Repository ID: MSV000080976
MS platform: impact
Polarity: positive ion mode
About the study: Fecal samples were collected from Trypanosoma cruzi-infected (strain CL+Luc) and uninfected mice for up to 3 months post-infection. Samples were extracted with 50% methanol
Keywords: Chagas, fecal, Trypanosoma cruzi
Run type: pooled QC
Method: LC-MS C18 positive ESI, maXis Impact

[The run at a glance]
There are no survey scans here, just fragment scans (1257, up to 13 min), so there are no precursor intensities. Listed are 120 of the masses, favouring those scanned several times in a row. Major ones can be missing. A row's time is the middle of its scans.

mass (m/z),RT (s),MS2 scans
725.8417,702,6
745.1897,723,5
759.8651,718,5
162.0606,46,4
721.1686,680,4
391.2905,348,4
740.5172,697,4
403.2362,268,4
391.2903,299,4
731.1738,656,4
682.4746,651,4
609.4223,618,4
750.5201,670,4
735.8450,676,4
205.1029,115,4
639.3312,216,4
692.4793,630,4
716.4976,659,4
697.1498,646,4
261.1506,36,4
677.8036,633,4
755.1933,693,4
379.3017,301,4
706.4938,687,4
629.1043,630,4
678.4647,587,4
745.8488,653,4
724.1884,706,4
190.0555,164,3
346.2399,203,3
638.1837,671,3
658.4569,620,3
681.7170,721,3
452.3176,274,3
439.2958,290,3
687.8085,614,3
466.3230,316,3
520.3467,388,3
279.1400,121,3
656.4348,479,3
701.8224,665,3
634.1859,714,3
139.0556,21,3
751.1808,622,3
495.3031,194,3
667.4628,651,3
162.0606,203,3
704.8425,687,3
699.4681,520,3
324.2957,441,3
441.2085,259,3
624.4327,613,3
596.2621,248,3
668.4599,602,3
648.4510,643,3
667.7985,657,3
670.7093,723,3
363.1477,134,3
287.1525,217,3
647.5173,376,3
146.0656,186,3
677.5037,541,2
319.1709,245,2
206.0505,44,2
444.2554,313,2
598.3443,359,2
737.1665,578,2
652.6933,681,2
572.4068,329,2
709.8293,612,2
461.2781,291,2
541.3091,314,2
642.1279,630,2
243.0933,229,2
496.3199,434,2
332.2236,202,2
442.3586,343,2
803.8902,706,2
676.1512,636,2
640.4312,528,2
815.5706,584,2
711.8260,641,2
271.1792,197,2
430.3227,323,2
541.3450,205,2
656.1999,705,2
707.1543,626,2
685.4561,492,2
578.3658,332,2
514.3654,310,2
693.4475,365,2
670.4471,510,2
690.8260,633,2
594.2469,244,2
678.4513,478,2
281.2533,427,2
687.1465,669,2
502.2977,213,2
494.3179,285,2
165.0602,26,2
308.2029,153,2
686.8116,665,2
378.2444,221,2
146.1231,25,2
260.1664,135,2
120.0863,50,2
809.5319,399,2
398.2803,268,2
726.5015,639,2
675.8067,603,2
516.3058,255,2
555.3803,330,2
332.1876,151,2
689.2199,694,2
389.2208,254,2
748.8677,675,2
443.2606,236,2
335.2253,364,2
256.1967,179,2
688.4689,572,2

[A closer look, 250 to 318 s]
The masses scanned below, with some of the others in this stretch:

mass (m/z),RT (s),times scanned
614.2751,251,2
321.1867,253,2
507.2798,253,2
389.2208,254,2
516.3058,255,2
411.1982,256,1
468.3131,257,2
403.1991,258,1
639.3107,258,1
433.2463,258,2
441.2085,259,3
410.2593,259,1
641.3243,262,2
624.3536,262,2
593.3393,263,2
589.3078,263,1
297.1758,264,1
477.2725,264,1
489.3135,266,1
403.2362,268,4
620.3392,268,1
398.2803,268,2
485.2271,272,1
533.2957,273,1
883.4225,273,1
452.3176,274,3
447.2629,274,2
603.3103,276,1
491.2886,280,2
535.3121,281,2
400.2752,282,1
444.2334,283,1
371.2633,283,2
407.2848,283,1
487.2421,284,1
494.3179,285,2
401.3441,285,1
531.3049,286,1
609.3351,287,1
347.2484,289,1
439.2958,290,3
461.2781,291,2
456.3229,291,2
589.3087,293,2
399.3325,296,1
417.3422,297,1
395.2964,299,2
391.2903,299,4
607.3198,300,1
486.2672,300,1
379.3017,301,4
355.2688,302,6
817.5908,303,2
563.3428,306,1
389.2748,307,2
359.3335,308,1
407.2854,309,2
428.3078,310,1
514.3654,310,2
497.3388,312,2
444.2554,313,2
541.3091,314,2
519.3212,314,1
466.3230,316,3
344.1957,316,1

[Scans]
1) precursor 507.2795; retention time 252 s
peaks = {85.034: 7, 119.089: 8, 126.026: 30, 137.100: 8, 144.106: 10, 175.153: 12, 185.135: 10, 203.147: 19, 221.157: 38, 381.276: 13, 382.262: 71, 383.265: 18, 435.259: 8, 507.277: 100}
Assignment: Best ion formula, uncertain: C23H43N2O8S+. Estimated probability 0.51.
Peaks: 119.089 = C6H15S+ | 175.153 = C10H23S+ | 185.135 = C11H21S+ | 203.147 = C11H23OS+ | 381.276 = C21H37N2O4+ | 435.259 = C20H39N2O6S+ | 507.277 = C23H43N2O8S+ precursor

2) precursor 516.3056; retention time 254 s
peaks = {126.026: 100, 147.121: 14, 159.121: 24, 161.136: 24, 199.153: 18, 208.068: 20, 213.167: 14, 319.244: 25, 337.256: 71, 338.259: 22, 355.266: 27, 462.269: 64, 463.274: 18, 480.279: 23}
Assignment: Ion formula C26H46NO7S+; adduct and structure open. Estimated probability 1.00.
Peaks: 147.121 = C8H19S+ | 159.121 = C9H19S+ | 161.136 = C9H21S+ | 199.153 = C12H23S+ | 462.269 = C26H40NO4S+ | 480.279 = C26H42NO5S+

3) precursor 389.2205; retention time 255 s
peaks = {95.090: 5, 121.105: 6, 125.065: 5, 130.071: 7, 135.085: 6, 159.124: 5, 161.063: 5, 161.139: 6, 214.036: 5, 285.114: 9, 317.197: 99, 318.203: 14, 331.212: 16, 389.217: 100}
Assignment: Best ion formula, uncertain: C17H34NaO8+. This scan alone may not settle the call. Estimated probability 0.69.
Structure candidates for C17H34O8 [M+Na]+, most likely first: CCCCOCCOCCOCCOCCOCCOCCC(=O)O: 0.23 | other: 0.77

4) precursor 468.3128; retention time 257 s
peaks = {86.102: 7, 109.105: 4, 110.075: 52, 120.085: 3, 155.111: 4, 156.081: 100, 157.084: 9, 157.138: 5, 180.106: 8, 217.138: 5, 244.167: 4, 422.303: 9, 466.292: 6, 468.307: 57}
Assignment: Best ion formula, uncertain: C24H42N3O6+. This scan alone may not settle the call. Estimated probability 0.59.
Peaks: 156.081 = C11H10N+ | 422.303 = C23H40N3O4+ | 468.307 = C24H42N3O6+ precursor

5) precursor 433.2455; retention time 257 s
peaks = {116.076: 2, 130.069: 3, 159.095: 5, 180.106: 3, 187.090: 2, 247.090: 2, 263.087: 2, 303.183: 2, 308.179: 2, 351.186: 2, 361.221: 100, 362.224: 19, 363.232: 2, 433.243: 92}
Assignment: Best ion formula, uncertain: C19H38NaO9+. Estimated probability 0.86.
Structure candidates for C19H38O9 [M+Na]+, most likely first: CCCCOCCOCCOCCOCCOCCOCCOCCC(=O)O: 0.23 | other: 0.77

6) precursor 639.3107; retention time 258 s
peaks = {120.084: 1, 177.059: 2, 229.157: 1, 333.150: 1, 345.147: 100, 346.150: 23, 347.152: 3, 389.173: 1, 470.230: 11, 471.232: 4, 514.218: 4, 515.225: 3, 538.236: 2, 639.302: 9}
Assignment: C33H43N4O9+; most likely C33H42N4O9 as [M+H]+. No structure assigned. Estimated probability 0.77. Class: Tetrapyrroles and derivatives.
Peaks: 345.147 = C18H21N2O5+ | 470.230 = C25H32N3O6+ | 639.302 = C33H43N4O9+ precursor

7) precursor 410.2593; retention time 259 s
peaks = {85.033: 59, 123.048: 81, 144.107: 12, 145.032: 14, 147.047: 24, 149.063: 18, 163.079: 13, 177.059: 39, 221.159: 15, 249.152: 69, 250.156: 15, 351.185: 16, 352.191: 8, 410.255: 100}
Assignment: Neutral losses: C3H9N to 351.185.

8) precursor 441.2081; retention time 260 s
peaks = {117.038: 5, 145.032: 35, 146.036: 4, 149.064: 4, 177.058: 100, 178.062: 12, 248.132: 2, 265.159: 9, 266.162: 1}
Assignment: [M+H]+ of C24H28N2O6; best candidate, uncertain: Diferuloyl putrescine, COc1cc(C=CC(=O)NCCCCNC(=O)C=Cc2ccc(O)c(OC)c2)ccc1O. This scan alone may not settle the call. Estimated probability 0.58.
Structure candidates for C24H28N2O6 [M+H]+, most likely first: Diferuloyl putrescine, COc1cc(C=CC(=O)NCCCCNC(=O)C=Cc2ccc(O)c(OC)c2)ccc1O: 0.58 | other: 0.42

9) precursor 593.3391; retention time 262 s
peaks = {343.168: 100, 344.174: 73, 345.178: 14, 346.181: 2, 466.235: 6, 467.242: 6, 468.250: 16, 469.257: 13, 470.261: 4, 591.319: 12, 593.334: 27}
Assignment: C33H45N4O6+; most likely C33H44N4O6 as [M+H]+. No structure assigned. Estimated probability 0.80. Class: Tetrapyrroles and derivatives. This scan alone may not settle the call.
Peaks: 343.168 = C19H23N2O4+ | 466.235 = C26H32N3O5+ | 467.242 = C28H35O6+ | 468.250 = C26H34N3O5+ | 469.257 = C28H37O6+ | 593.334 = C33H45N4O6+ precursor
Structure candidates for C33H44N4O6 [M+H]+, most likely first: CCC1=C(C)C(=O)NC1CC1=NC(=Cc2[nH]c(CC3NC(=O)C(CC)C3C)c(C)c2CCC(=O)O)C(CCC(=O)O)=C1C (in silico): 0.10 | CCC=C(C)C(Cc1[nH]c(C=C2N=C(CC3NC(=O)C(C)=C3CC)C(C)=C2CCC(=O)O)c(CCC(=O)O)c1C)NC=O: 0.03 | other: 0.87

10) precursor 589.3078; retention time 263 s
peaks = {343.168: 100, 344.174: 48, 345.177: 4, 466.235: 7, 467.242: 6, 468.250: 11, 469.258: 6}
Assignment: [M+H]+ of C33H40N4O6; best candidate, uncertain: C=CC1=C(C)C(CC2=NC(=Cc3[nH]c(CC4NC(=O)C(C)=C4CC)c(C)c3CCC(=O)O)C(CCC(=O)O)=C2C)NC1=O. Estimated probability 0.55. Class: Tetrapyrroles and derivatives.
Peaks: 343.168 = C19H23N2O4+ | 466.235 = C26H32N3O5+ | 467.242 = C28H35O6+ | 468.250 = C26H34N3O5+ | 469.258 = C28H37O6+
Structure candidates for C33H40N4O6 [M+H]+, most likely first: C=CC1=C(C)C(CC2=NC(=Cc3[nH]c(CC4NC(=O)C(C)=C4CC)c(C)c3CCC(=O)O)C(CCC(=O)O)=C2C)NC1=O: 0.55 | other: 0.45

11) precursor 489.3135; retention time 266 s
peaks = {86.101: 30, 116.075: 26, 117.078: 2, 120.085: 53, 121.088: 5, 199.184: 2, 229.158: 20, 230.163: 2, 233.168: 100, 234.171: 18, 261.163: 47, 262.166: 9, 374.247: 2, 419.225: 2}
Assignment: Best ion formula, uncertain: C26H41N4O5+. Estimated probability 0.86. Class: Polypeptides. This scan alone may not settle the call.
Peaks: 233.168 = C14H21N2O+

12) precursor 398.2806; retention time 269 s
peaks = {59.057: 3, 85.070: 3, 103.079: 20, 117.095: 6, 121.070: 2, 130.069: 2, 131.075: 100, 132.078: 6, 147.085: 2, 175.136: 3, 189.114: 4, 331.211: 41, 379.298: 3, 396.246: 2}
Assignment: Best ion formula, uncertain: C18H40NO8+. Another ion of the same compound would help confirm this. Estimated probability 0.51.
Peaks: 331.211 = C17H31O6+

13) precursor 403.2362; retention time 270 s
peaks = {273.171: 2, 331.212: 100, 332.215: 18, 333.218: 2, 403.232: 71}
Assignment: C18H36NaO8+; most likely C18H36O8 as [M+Na]+. No structure assigned. This scan alone may not settle the call. Estimated probability 0.74.
Structure candidates for C18H36O8 [M+Na]+, most likely first: CC(O)COC(C)COC(C)COC(C)COC(C)COCCC(=O)O: 0.15 | CCC(C)COCCOCCOCCOCCOCCOCCC(=O)O: 0.11 | other: 0.74

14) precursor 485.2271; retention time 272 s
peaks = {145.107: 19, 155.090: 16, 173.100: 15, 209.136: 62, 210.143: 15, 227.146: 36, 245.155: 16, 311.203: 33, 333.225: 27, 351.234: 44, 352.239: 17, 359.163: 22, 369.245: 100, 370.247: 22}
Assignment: C24H37O8S+; most likely C24H36O8S as [M+H]+. No structure assigned. Estimated probability 0.74. Class: Steroids and steroid derivatives.
Peaks: 145.107 = C8H17S+ | 155.090 = C9H15S+ | 173.100 = C9H17OS+ | 209.136 = C13H21S+ | 245.155 = C16H21O2+ | 333.225 = C21H33OS+ | 369.245 = C21H37O3S+

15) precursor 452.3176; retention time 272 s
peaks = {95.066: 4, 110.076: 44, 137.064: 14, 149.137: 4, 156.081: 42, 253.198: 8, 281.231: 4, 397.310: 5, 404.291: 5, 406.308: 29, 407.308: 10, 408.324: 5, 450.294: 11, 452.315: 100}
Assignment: C24H42N3O5+; most likely C24H41N3O5 as [M+H]+. No structure assigned. Estimated probability 0.87. Class: Carboxylic acids and derivatives.
Peaks: 156.081 = C11H10N+ | 281.231 = C21H29+ | 397.310 = C22H41N2O4+ | 404.291 = C23H38N3O3+ | 406.308 = C23H40N3O3+ | 408.324 = C23H42N3O3+ | 452.315 = C24H42N3O5+ precursor
Structure candidates for C24H41N3O5 [M+H]+, most likely first: O=C(O)CCCCCCCCCCCCCCCCC(=O)NC(Cc1cnc[nH]1)C(=O)O (in silico): 0.12 | O=C(CCCCCCCC1OC1CCCCCCCCO)NC(Cc1cnc[nH]1)C(=O)O (in silico): 0.04 | other: 0.84

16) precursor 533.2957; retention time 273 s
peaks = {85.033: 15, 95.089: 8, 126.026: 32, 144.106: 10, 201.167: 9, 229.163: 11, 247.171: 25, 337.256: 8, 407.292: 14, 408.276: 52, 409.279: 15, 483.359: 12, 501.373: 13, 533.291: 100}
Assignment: No annotation.

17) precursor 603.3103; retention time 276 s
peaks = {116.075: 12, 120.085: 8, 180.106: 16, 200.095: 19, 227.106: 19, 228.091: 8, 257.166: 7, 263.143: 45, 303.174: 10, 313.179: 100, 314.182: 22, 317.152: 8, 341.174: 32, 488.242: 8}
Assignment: Best ion formula, uncertain: C30H43N4O9+. Estimated probability 0.53.
Peaks: 227.106 = C10H15N2O4+ | 257.166 = C16H21N2O+ | 317.152 = C17H21N2O4+ | 488.242 = C25H34N3O7+

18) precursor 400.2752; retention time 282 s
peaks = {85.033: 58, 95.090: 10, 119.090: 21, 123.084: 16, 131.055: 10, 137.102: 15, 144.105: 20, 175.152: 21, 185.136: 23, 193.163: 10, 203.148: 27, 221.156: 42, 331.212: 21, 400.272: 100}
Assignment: Ion formula C21H38NO6+; adduct and structure open. Some main peaks are unassigned, so the spectrum may be mixed.

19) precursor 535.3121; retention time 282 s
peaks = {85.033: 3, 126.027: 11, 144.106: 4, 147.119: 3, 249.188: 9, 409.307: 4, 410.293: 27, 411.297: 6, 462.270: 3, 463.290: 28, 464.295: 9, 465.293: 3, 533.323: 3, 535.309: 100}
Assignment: Best ion formula, uncertain: C25H47N2O8S+. This scan alone may not settle the call. Estimated probability 0.59.
Peaks: 409.307 = C23H41N2O4+ | 463.290 = C22H43N2O6S+ | 535.309 = C25H47N2O8S+ precursor
Structure candidates for C25H46N2O8S [M+H]+, most likely first: C[N+](C)(C)CC(CC(=O)[O-])OC(=O)CCCCCCCC=CCCCCCC(=O)NCCS(=O)(=O)O (in silico): 0.12 | other: 0.88

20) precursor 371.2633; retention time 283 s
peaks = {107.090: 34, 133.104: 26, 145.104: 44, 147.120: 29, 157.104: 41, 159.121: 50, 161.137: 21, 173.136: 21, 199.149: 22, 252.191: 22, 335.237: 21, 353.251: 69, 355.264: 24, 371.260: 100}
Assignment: Best ion formula, uncertain: C24H35O3+. This scan alone may not settle the call. Some main peaks are unassigned, so the spectrum may be mixed.

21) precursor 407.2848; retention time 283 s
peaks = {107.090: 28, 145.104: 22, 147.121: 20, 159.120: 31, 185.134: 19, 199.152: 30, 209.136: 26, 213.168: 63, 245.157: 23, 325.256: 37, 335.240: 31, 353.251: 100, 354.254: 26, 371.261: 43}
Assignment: Ion formula C24H39O5+; adduct and structure open. This scan alone may not settle the call.

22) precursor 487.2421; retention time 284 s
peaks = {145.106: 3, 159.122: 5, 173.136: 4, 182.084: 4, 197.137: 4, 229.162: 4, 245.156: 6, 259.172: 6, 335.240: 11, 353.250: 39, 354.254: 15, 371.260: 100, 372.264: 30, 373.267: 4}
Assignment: Best ion formula, uncertain: C24H39O8S+. Estimated probability 0.77. Class: Steroids and steroid derivatives.
Peaks: 159.122 = C9H19S+ | 173.136 = C10H21S+ | 245.156 = C16H21O2+ | 335.240 = C21H35OS+ | 353.250 = C21H37O2S+ | 371.260 = C21H39O3S+
Structure candidates for C24H38O8S [M+H]+, most likely first: CC(CCC(=O)O)C1CCC2C3C(OS(=O)(=O)O)CC4CC(=O)CCC4(C)C3CC(O)C12C: 0.22 | CC(CCC(=O)O)C1CCC2C3C(O)C=C4CC(OS(=O)(=O)O)CCC4(C)C3CC(O)C12C (in silico): 0.03 | other: 0.75

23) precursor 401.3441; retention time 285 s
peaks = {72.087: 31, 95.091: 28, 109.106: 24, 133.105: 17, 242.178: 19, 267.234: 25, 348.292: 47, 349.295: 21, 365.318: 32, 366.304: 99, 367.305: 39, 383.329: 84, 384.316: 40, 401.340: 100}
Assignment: Best ion formula, uncertain: C22H45N2O4+. Estimated probability 0.51.
Peaks: 242.178 = C13H24NO3+ | 267.234 = C17H31O2+ | 348.292 = C22H38NO2+ | 365.318 = C22H41N2O2+ | 366.304 = C22H40NO3+ | 383.329 = C22H43N2O3+ | 384.316 = C22H42NO4+ | 401.340 = C22H45N2O4+ precursor

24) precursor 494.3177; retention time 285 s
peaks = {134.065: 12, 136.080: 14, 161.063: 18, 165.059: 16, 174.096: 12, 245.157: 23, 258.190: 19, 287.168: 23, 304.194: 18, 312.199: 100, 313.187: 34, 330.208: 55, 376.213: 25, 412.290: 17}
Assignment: Best ion formula, uncertain: C27H44NO7+. The call may need more than this one scan.

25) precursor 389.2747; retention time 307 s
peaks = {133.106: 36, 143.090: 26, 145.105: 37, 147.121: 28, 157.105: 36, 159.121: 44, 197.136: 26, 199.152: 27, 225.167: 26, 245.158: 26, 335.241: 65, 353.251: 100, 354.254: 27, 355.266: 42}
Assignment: Tentatively CC(CCC(=O)O)C1CCC2C3C(=O)C(O)C4CC(O)CCC4(C)C3CCC12C or a related isomer (C24H38O5, [M+H-H2O]+). Some main peaks are unassigned, so the spectrum may be mixed.

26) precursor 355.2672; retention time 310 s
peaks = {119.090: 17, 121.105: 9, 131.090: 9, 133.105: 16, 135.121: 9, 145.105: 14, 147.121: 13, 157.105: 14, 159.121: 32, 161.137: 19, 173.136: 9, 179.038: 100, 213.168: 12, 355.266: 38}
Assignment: C24H35O2+; most likely C24H38O4 as [M+H-2H2O]+. No structure assigned. Some main peaks are unassigned, so the spectrum may be mixed.

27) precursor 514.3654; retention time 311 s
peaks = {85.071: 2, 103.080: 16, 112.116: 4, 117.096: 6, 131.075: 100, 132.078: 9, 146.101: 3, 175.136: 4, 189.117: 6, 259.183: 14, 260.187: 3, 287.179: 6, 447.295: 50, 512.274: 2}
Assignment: Best ion formula, uncertain: C24H52NO10+. This scan alone may not settle the call. Estimated probability 0.64.
Peaks: 447.295 = C23H43O8+

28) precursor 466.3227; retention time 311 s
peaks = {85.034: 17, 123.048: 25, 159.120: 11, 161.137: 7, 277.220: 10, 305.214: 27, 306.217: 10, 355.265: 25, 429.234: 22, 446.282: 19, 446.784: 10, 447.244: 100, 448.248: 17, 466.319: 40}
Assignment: Best ion formula, uncertain: C26H44NO6+. This scan alone may not settle the call. Some main peaks are unassigned, so the spectrum may be mixed.

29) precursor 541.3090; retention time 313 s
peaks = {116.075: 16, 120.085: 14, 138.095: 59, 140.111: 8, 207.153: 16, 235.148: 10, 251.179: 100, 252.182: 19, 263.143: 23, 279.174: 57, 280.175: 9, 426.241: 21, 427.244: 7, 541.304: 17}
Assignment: C29H41N4O6+; most likely C29H40N4O6 as [M+H]+. No structure assigned. Estimated probability 0.72.
Peaks: 426.241 = C24H32N3O4+ | 541.304 = C29H41N4O6+ precursor

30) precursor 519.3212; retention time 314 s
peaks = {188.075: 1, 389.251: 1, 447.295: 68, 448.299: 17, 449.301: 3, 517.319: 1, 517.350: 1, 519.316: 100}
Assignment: C24H48NaO10+; most likely C24H48O10 as [M+Na]+. No structure assigned. Estimated probability 0.85. Class: Carboxylic acids and derivatives.
Structure candidates for C24H48O10 [M+Na]+, most likely first: CC(O)COC(C)COC(C)COC(C)COC(C)COC(C)COC(C)COCCC(=O)O: 0.22 | CC(O)COC(C)COC(C)COC(C)COC(C)COC(C)COC(C)COC(C)C(=O)O (in silico): 0.04 | CCCCCCCOCCOCCOCCOCCOCCOCCOCCOCCC(=O)O: 0.03 | CC(CO)OCC(C)OCC(C)OCC(C)OCC(C)OCC(C)OCC(C)OCCC(=O)O (in silico): 0.03 | other: 0.68

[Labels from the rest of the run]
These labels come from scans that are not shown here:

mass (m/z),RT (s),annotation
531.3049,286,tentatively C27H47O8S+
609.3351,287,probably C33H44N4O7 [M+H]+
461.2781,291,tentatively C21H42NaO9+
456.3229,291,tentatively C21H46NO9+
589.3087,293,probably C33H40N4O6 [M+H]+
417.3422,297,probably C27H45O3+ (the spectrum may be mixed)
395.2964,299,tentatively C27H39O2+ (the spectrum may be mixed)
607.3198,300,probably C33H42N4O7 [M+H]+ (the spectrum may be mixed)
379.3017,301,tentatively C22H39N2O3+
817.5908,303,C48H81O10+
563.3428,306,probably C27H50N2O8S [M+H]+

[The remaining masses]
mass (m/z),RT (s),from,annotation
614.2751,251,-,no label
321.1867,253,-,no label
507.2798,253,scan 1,tentatively C23H43N2O8S+
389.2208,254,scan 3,tentatively C17H34NaO8+
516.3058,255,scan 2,C26H46NO7S+
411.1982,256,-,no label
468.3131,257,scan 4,tentatively C24H42N3O6+
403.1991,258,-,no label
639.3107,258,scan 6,probably C33H42N4O9 [M+H]+
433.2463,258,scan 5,tentatively C19H38NaO9+
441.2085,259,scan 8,"tentatively Diferuloyl putrescine, C24H28N2O6 [M+H]+"
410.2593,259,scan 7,no label
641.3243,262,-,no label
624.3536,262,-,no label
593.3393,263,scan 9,probably C33H44N4O6 [M+H]+
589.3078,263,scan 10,"tentatively C=CC1=C(C)C(CC2=NC(=Cc3[nH]c(CC4NC(=O)C(C)=C4CC)c(C)c3CCC(=O)O)C(CCC(=O)O)=C2C)NC1=O, C33H40N4O6 [M+H]+"
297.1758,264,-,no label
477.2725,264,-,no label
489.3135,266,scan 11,tentatively C26H41N4O5+
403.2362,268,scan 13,probably C18H36O8 [M+Na]+
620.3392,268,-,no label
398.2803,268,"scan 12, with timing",probably [M+NH4]+ of the molecule that gives 403.2362 (C18H36O8)
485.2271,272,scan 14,probably C24H36O8S [M+H]+
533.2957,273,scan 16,no label
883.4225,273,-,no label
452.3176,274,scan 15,probably C24H41N3O5 [M+H]+
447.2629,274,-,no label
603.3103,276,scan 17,tentatively C30H43N4O9+
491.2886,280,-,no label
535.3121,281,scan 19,tentatively C25H47N2O8S+
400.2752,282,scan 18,probably C21H38NO6+ (the spectrum may be mixed)
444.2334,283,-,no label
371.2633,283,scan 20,tentatively C24H35O3+ (the spectrum may be mixed)
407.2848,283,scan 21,probably C24H39O5+
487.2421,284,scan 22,tentatively C24H39O8S+
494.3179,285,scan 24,tentatively C27H44NO7+
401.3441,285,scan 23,tentatively C22H45N2O4+
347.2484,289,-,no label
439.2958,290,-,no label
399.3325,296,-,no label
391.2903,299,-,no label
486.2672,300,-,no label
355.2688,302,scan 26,probably C24H38O4 [M+H-2H2O]+ (the spectrum may be mixed)
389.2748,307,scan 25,"tentatively CC(CCC(=O)O)C1CCC2C3C(=O)C(O)C4CC(O)CCC4(C)C3CCC12C or an isomer, C24H38O5 [M+H-H2O]+ (the spectrum may be mixed)"
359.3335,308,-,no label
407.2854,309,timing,probably [M+H]+ of the molecule that gives 389.2748 (C24H38O5)
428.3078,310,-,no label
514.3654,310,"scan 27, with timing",probably [M+NH4]+ of the molecule that gives 519.3212 (C24H48O10)
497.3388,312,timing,probably [M+H]+ of the molecule that gives 519.3212 (C24H48O10)
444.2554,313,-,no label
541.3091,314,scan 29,probably C29H40N4O6 [M+H]+
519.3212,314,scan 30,probably C24H48O10 [M+Na]+
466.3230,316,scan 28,tentatively C26H44NO6+ (the spectrum may be mixed)
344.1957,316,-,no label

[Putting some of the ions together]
- At 268 s, 2 masses probably come from one molecule, C18H36O8: 403.2362 [M+Na]+ and 398.2803 [M+NH4]+.
- At 307 s, 2 masses probably come from one molecule, tentatively CC(CCC(=O)O)C1CCC2C3C(=O)C(O)C4CC(O)CCC4(C)C3CCC12C or an isomer (C24H38O5): 389.2748 [M+H-H2O]+ and 407.2854 [M+H]+.
- At 314 s, 3 masses probably come from one molecule, C24H48O10: 519.3212 [M+Na]+, 497.3388 [M+H]+ and 514.3654 [M+NH4]+.